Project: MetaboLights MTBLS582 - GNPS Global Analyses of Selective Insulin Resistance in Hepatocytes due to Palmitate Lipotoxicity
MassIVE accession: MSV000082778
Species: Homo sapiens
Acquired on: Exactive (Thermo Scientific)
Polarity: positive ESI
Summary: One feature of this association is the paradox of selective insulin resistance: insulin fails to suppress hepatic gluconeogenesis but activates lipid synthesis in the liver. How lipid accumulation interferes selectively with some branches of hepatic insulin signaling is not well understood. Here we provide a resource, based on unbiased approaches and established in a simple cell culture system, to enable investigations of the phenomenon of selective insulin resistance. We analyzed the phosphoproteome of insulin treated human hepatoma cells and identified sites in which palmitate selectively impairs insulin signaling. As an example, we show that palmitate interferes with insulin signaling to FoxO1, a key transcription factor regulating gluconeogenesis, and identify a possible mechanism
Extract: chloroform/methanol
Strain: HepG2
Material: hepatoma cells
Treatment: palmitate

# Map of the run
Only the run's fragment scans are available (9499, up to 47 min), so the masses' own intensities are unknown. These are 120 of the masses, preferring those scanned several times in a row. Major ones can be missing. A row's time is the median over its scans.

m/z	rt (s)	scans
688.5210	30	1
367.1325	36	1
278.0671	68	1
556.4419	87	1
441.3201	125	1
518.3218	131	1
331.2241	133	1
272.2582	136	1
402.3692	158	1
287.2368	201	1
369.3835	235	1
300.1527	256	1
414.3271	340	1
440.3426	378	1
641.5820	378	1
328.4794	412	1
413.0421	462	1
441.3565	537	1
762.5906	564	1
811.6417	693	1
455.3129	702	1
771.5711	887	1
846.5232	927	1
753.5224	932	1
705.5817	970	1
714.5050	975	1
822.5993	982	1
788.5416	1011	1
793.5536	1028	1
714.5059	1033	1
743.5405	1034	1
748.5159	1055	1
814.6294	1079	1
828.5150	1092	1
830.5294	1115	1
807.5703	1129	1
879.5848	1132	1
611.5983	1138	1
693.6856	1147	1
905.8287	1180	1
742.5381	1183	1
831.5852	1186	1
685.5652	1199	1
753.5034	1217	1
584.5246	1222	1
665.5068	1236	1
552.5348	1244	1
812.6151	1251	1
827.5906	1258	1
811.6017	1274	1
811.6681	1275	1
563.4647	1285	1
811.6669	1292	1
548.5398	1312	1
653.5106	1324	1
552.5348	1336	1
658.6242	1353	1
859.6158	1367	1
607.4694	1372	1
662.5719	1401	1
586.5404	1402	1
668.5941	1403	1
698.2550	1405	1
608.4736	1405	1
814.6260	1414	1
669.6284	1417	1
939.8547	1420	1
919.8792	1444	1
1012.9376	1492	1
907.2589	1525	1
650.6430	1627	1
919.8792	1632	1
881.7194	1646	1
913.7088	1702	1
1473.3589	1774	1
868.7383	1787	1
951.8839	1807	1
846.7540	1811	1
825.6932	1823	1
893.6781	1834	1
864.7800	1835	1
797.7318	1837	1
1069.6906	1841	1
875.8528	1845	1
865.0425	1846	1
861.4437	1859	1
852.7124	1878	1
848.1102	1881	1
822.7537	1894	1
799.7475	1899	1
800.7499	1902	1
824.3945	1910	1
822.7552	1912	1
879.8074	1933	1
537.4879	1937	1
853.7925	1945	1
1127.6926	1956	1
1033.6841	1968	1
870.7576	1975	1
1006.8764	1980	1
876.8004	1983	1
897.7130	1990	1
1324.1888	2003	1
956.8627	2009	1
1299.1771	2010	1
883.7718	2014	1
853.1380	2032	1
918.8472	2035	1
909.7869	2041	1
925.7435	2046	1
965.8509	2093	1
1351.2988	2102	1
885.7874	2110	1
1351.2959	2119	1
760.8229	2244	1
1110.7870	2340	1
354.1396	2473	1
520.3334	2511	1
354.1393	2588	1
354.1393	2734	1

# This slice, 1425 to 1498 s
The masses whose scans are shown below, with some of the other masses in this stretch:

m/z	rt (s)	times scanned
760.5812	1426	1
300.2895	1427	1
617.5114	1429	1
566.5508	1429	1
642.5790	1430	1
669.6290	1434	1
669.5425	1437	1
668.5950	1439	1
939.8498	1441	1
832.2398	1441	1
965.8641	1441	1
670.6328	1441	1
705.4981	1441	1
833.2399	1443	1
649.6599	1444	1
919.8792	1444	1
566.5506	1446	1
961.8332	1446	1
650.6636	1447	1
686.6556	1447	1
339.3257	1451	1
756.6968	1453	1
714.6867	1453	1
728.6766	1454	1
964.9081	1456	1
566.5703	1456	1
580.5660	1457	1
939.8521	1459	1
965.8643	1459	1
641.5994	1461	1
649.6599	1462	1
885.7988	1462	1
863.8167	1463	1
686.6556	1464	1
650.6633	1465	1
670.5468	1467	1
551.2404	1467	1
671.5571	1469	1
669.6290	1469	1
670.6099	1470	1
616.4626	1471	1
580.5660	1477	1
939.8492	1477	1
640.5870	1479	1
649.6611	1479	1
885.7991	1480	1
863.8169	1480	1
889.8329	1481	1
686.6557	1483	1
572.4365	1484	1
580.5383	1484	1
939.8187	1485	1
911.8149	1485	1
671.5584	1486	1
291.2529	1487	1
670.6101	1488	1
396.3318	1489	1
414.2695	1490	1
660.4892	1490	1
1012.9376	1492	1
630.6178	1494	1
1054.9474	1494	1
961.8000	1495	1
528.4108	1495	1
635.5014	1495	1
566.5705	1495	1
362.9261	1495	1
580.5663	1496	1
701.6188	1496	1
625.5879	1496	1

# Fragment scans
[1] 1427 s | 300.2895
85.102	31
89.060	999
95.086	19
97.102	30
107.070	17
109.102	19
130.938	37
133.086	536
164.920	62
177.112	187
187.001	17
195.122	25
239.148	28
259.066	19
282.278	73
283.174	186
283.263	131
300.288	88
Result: Ion formula C18H38NO2+; adduct and structure open.
Peaks:
  283.263 = C18H35O2+
  300.288 = precursor

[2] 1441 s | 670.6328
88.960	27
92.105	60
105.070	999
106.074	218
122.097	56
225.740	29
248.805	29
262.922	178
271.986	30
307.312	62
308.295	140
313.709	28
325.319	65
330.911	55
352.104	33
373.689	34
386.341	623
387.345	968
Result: Ion formula probably C44H81N2O2+. What was isolated is the M+1 isotope of that ion.

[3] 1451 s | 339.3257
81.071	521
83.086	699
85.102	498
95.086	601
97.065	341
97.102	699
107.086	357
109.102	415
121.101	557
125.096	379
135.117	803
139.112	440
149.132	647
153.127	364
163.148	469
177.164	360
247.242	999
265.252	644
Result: Ion formula C22H43O2+; adduct and structure open.
Peaks:
  81.071 = C6H9+
  83.086 = C6H11+
  85.102 = C6H13+
  95.086 = C7H11+
  97.065 = C6H9O+
  97.102 = C7H13+
  107.086 = C8H11+
  109.102 = C8H13+
  121.101 = C9H13+
  125.096 = C8H13O+
  135.117 = C10H15+
  139.112 = C9H15O+
  149.132 = C11H17+
  153.127 = C10H17O+
  163.148 = C12H19+
  177.164 = C13H21+

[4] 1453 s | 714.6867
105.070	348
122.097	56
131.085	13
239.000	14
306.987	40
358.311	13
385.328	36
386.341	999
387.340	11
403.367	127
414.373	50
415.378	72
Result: Small ions: 122.097 C8H12N+, 105.070 C8H9+.

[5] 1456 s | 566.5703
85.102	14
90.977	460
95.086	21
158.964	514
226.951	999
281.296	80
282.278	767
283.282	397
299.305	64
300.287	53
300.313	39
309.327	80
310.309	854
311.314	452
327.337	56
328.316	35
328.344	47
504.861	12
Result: Ion formula C36H73N2O2+; adduct and structure open. What was isolated is the M+1 isotope of that ion.

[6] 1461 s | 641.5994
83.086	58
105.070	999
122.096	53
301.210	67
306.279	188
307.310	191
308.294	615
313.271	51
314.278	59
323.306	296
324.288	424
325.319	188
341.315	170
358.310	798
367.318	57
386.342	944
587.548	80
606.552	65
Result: Small ions: 105.070 C8H9+, 83.086 C6H11+.

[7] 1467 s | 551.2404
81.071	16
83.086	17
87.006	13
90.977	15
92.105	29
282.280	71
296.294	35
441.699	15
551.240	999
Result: Small ions: 83.086 C6H11+, 81.071 C6H9+.

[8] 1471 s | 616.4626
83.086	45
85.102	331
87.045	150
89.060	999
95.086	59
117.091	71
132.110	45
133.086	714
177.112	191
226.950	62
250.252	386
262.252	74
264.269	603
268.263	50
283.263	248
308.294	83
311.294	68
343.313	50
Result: Ion formula C30H66NO11+; adduct and structure open.
Peaks:
  83.086 = C6H11+
  85.102 = C6H13+
  87.045 = C4H7O2+
  89.060 = C4H9O2+
  95.086 = C7H11+
  117.091 = C6H13O2+
  133.086 = C6H13O3+
  264.269 = C18H34N+
  283.263 = C18H35O2+

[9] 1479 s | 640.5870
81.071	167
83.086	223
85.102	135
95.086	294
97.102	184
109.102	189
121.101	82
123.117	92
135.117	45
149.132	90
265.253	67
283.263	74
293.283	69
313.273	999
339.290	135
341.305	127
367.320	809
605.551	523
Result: diacylglycerol; DG 16:0_20:1; C39H74O5; [M+NH4]+. Chain lengths come from the fragments; sn-positions and double-bond positions are open.
Peaks:
  81.071 = C6H9+
  83.086 = C6H11+
  85.102 = C6H13+
  95.086 = C7H11+
  97.102 = C7H13+
  109.102 = C8H13+
  121.101 = C9H13+
  123.117 = C9H15+
  135.117 = C10H15+
  149.132 = C11H17+
  265.253 = C18H33O+
  283.263 = C18H35O2+
  339.290 = C21H39O3+
  605.551 = C39H73O4+

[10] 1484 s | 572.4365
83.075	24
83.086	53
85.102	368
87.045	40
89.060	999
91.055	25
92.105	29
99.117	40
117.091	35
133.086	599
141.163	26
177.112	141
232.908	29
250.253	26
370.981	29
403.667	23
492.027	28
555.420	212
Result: Likely formula C28H58O10 ([M+NH4]+, ion C28H62NO10+). Class: Organooxygen compounds.
Chance of each structure for C28H58O10 [M+NH4]+:
  CCCCCCCCCCOCCOCCOCCOCCOCCOCCOCCOCCOCCO: 41%
  CC(C)CCCCCCCOCCOCCOCCOCCOCCOCCOCCOCCOCCO: 5%
  none of these: 54%
Peaks:
  83.086 = C6H11+
  85.102 = C6H13+
  87.045 = C4H7O2+
  89.060 = C4H9O2+
  133.086 = C6H13O3+

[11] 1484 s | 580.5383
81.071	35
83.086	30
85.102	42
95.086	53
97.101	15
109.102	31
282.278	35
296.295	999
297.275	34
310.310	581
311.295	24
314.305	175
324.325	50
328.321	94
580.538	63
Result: Ion formula C37H71O4+; adduct and structure open. What was isolated is the M+1 isotope of that ion.

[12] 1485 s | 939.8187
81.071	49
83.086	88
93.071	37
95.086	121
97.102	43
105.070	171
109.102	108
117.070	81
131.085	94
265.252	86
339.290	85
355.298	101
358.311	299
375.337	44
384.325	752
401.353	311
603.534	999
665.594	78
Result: Small ions: 117.070 C9H9+, 109.102 C8H13+, 105.070 C8H9+, 95.086 C7H11+, 83.086 C6H11+.

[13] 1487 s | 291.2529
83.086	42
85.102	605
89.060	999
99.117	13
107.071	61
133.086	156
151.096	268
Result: Likely formula C16H34O4 ([M+H]+, ion C16H35O4+). Class: Organooxygen compounds.
Peaks:
  83.086 = C6H11+
  85.102 = C6H13+
  107.071 = C4H11O3+
  151.096 = C6H15O4+

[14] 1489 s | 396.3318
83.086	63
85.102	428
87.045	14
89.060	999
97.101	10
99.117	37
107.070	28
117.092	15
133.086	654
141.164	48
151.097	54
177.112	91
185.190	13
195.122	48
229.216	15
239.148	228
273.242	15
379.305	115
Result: Likely formula C20H42O6 ([M+NH4]+, ion C20H46NO6+). Class: Organooxygen compounds.
Chance of each structure for C20H42O6 [M+NH4]+:
  2-[2-[2-[2-(2-decoxyethoxy)ethoxy]ethoxy]ethoxy]ethanol, CCCCCCCCCCOCCOCCOCCOCCOCCO: 52%
  CCCCC(C)CCCCOCCOCCOCCOCCOCCO: 6%
  CCCCCCC(C)CCOCCOCCOCCOCCOCCO: 5%
  CC(C)CCCCCCCOCCOCCOCCOCCOCCO: 4%
  CCCCCC(C)CCCOCCOCCOCCOCCOCCO: 4%
  none of these: 29%
Peaks:
  83.086 = C6H11+
  85.102 = C6H13+
  89.060 = C4H9O2+
  133.086 = C6H13O3+
  141.164 = C10H21+
  151.097 = C6H15O4+
  177.112 = C8H17O4+

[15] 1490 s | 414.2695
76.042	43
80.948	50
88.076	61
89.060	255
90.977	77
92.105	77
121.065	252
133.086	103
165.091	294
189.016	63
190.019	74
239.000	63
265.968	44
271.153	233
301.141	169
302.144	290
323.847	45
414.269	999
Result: Small ions: 133.086 C6H13O3+, 121.065 C8H9O+, 89.060 C4H9O2+, 88.076 C4H10NO+.

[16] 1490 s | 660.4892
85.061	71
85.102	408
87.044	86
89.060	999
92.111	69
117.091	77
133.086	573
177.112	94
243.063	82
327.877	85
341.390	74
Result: Tentatively CCCCCCCCCCOCCOCCOCCOCCOCCOCCOCCOCCOCCOCCOCCO or a related isomer (C32H66O12, [M+NH4]+).
Chance of each structure for C32H66O12 [M+NH4]+:
  CCCCCCCCCCOCCOCCOCCOCCOCCOCCOCCOCCOCCOCCOCCO: 35%
  none of these: 65%
Peaks:
  85.102 = C6H13+
  87.044 = C4H7O2+
  89.060 = C4H9O2+
  117.091 = C6H13O2+
  133.086 = C6H13O3+

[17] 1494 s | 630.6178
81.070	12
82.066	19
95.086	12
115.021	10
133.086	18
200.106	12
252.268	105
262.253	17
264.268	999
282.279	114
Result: The fragments point to ceramide: Cer 18:1;O2/24:1, C42H81NO3, [M+H-H2O]+. Double-bond positions are not determined.
Peaks:
  282.279 = C18H36NO+

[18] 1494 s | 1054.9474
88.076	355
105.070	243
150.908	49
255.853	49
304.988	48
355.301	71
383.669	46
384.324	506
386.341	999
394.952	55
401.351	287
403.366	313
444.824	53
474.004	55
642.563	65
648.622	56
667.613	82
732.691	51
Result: Small ions: 105.070 C8H9+, 88.076 C4H10NO+.

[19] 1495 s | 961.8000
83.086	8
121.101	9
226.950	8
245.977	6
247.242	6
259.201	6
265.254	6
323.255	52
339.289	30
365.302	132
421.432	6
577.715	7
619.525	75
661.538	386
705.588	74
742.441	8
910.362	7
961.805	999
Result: Ion formula probably C57H110NaO9+.

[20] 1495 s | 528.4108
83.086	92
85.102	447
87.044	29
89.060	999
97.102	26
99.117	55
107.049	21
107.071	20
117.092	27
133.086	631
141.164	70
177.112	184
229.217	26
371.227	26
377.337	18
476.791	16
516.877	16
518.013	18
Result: Tentatively CCCCCCCCCCOCCOCCOCCOCCOCCOCCOCCOCCO or a related isomer (C26H54O9, [M+NH4]+). Class: Organooxygen compounds.
Chance of each structure for C26H54O9 [M+NH4]+:
  CCCCCCCCCCOCCOCCOCCOCCOCCOCCOCCOCCO: 47%
  CC(C)CCCCCCCOCCOCCOCCOCCOCCOCCOCCOCCO: 8%
  CCCCCC(CCC)COCCOCCOCCOCCOCCOCCOCCOCCO: 4%
  none of these: 41%
Peaks:
  83.086 = C6H11+
  85.102 = C6H13+
  89.060 = C4H9O2+
  99.117 = C7H15+
  133.086 = C6H13O3+
  141.164 = C10H21+
  177.112 = C8H17O4+

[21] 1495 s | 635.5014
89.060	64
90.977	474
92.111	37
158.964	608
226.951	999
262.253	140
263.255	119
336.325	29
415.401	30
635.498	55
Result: Likely inorganic or metal-containing ion.

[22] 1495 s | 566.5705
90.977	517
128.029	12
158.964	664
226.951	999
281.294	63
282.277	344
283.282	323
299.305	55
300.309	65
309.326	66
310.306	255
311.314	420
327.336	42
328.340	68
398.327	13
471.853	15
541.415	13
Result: Ion formula probably C36H73N2O2+. What was isolated is the M+1 isotope of that ion.

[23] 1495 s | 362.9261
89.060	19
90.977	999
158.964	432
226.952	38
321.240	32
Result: Likely salt cluster ion.

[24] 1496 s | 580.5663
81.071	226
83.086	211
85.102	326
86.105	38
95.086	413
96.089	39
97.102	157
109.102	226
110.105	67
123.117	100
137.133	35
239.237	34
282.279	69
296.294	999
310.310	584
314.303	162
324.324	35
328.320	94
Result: Ion formula C37H74NO3+; adduct and structure open.

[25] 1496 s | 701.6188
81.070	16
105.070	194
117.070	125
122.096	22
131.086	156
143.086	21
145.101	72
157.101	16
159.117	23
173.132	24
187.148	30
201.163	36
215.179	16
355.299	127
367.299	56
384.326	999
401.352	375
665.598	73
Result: Ion formula probably C44H81N2O4+.
Chance of each structure for C44H80N2O4 [M+H]+:
  CCCCCCC(O)CCCCCCCCCCC(=O)NCc1cccc(CNC(=O)CCCCCCCCCCC(O)CCCCCC)c1: 42%
  none of these: 58%
Peaks:
  105.070 = C8H9+
  117.070 = C9H9+
  131.086 = C10H11+
  145.101 = C11H13+
  665.598 = C44H77N2O2+

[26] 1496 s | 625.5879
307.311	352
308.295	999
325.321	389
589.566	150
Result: Ion formula C38H77N2O4+; adduct and structure open.

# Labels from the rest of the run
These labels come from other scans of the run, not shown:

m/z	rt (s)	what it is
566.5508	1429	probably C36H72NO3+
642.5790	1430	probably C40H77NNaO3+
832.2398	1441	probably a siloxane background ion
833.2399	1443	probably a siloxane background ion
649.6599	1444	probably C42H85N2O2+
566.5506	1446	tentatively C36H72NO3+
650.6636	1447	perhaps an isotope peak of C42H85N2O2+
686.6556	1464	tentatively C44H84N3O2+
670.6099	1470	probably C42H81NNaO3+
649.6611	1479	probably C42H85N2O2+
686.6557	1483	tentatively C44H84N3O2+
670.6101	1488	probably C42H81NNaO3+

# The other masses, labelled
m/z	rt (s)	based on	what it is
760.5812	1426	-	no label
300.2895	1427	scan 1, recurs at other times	C18H38NO2+ (perhaps background, or a peak's tail)
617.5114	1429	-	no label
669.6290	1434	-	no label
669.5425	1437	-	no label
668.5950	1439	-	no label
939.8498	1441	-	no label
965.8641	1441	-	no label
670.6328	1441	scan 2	perhaps an isotope peak of C44H81N2O2+
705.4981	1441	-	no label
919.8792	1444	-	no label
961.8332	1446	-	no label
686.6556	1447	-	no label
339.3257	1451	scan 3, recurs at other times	C22H43O2+ (perhaps background, or a peak's tail)
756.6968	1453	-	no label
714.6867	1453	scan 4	no label
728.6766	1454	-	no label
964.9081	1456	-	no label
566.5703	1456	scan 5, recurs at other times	perhaps an isotope peak of C36H73N2O2+ (perhaps background, or a peak's tail)
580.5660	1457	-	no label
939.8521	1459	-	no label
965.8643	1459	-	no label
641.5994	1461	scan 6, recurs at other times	no label (perhaps background, or a peak's tail)
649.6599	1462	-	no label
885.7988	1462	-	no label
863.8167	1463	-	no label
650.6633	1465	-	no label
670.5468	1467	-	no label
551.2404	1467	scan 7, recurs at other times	no label (perhaps background, or a peak's tail)
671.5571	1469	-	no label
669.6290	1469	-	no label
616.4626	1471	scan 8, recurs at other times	C30H66NO11+ (perhaps background, or a peak's tail)
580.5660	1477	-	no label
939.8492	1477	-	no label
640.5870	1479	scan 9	DG 16:0_20:1, C39H74O5 [M+NH4]+
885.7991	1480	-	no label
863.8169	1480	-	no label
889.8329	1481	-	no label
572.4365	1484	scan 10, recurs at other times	probably C28H58O10 [M+NH4]+ (perhaps background, or a peak's tail)
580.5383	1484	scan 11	perhaps an isotope peak of C37H71O4+
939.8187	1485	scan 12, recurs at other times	no label (perhaps background, or a peak's tail)
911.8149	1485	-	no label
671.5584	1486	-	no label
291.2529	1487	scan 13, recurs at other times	probably C16H34O4 [M+H]+ (perhaps background, or a peak's tail)
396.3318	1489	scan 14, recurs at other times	probably C20H42O6 [M+NH4]+ (perhaps background, or a peak's tail)
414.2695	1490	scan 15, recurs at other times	no label (perhaps background, or a peak's tail)
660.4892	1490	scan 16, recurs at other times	tentatively CCCCCCCCCCOCCOCCOCCOCCOCCOCCOCCOCCOCCOCCOCCO or an isomer, C32H66O12 [M+NH4]+, usually a lab contaminant (perhaps background, or a peak's tail)
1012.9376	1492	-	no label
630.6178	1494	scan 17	Cer 18:1;O2/24:1, C42H81NO3 [M+H-H2O]+
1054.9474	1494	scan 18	no label
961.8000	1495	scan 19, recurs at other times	tentatively C57H110NaO9+ (perhaps background, or a peak's tail)
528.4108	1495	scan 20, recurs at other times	tentatively CCCCCCCCCCOCCOCCOCCOCCOCCOCCOCCOCCO or an isomer, C26H54O9 [M+NH4]+, usually a lab contaminant (perhaps background, or a peak's tail)
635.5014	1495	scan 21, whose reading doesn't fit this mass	no label
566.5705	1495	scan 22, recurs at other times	perhaps an isotope peak of C36H73N2O2+ (perhaps background, or a peak's tail)
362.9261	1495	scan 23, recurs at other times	probably a salt cluster ion (perhaps background, or a peak's tail)
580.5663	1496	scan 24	probably C37H74NO3+
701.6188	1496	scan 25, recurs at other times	tentatively C44H81N2O4+ (perhaps background, or a peak's tail)
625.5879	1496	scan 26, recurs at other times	probably C38H77N2O4+ (perhaps background, or a peak's tail)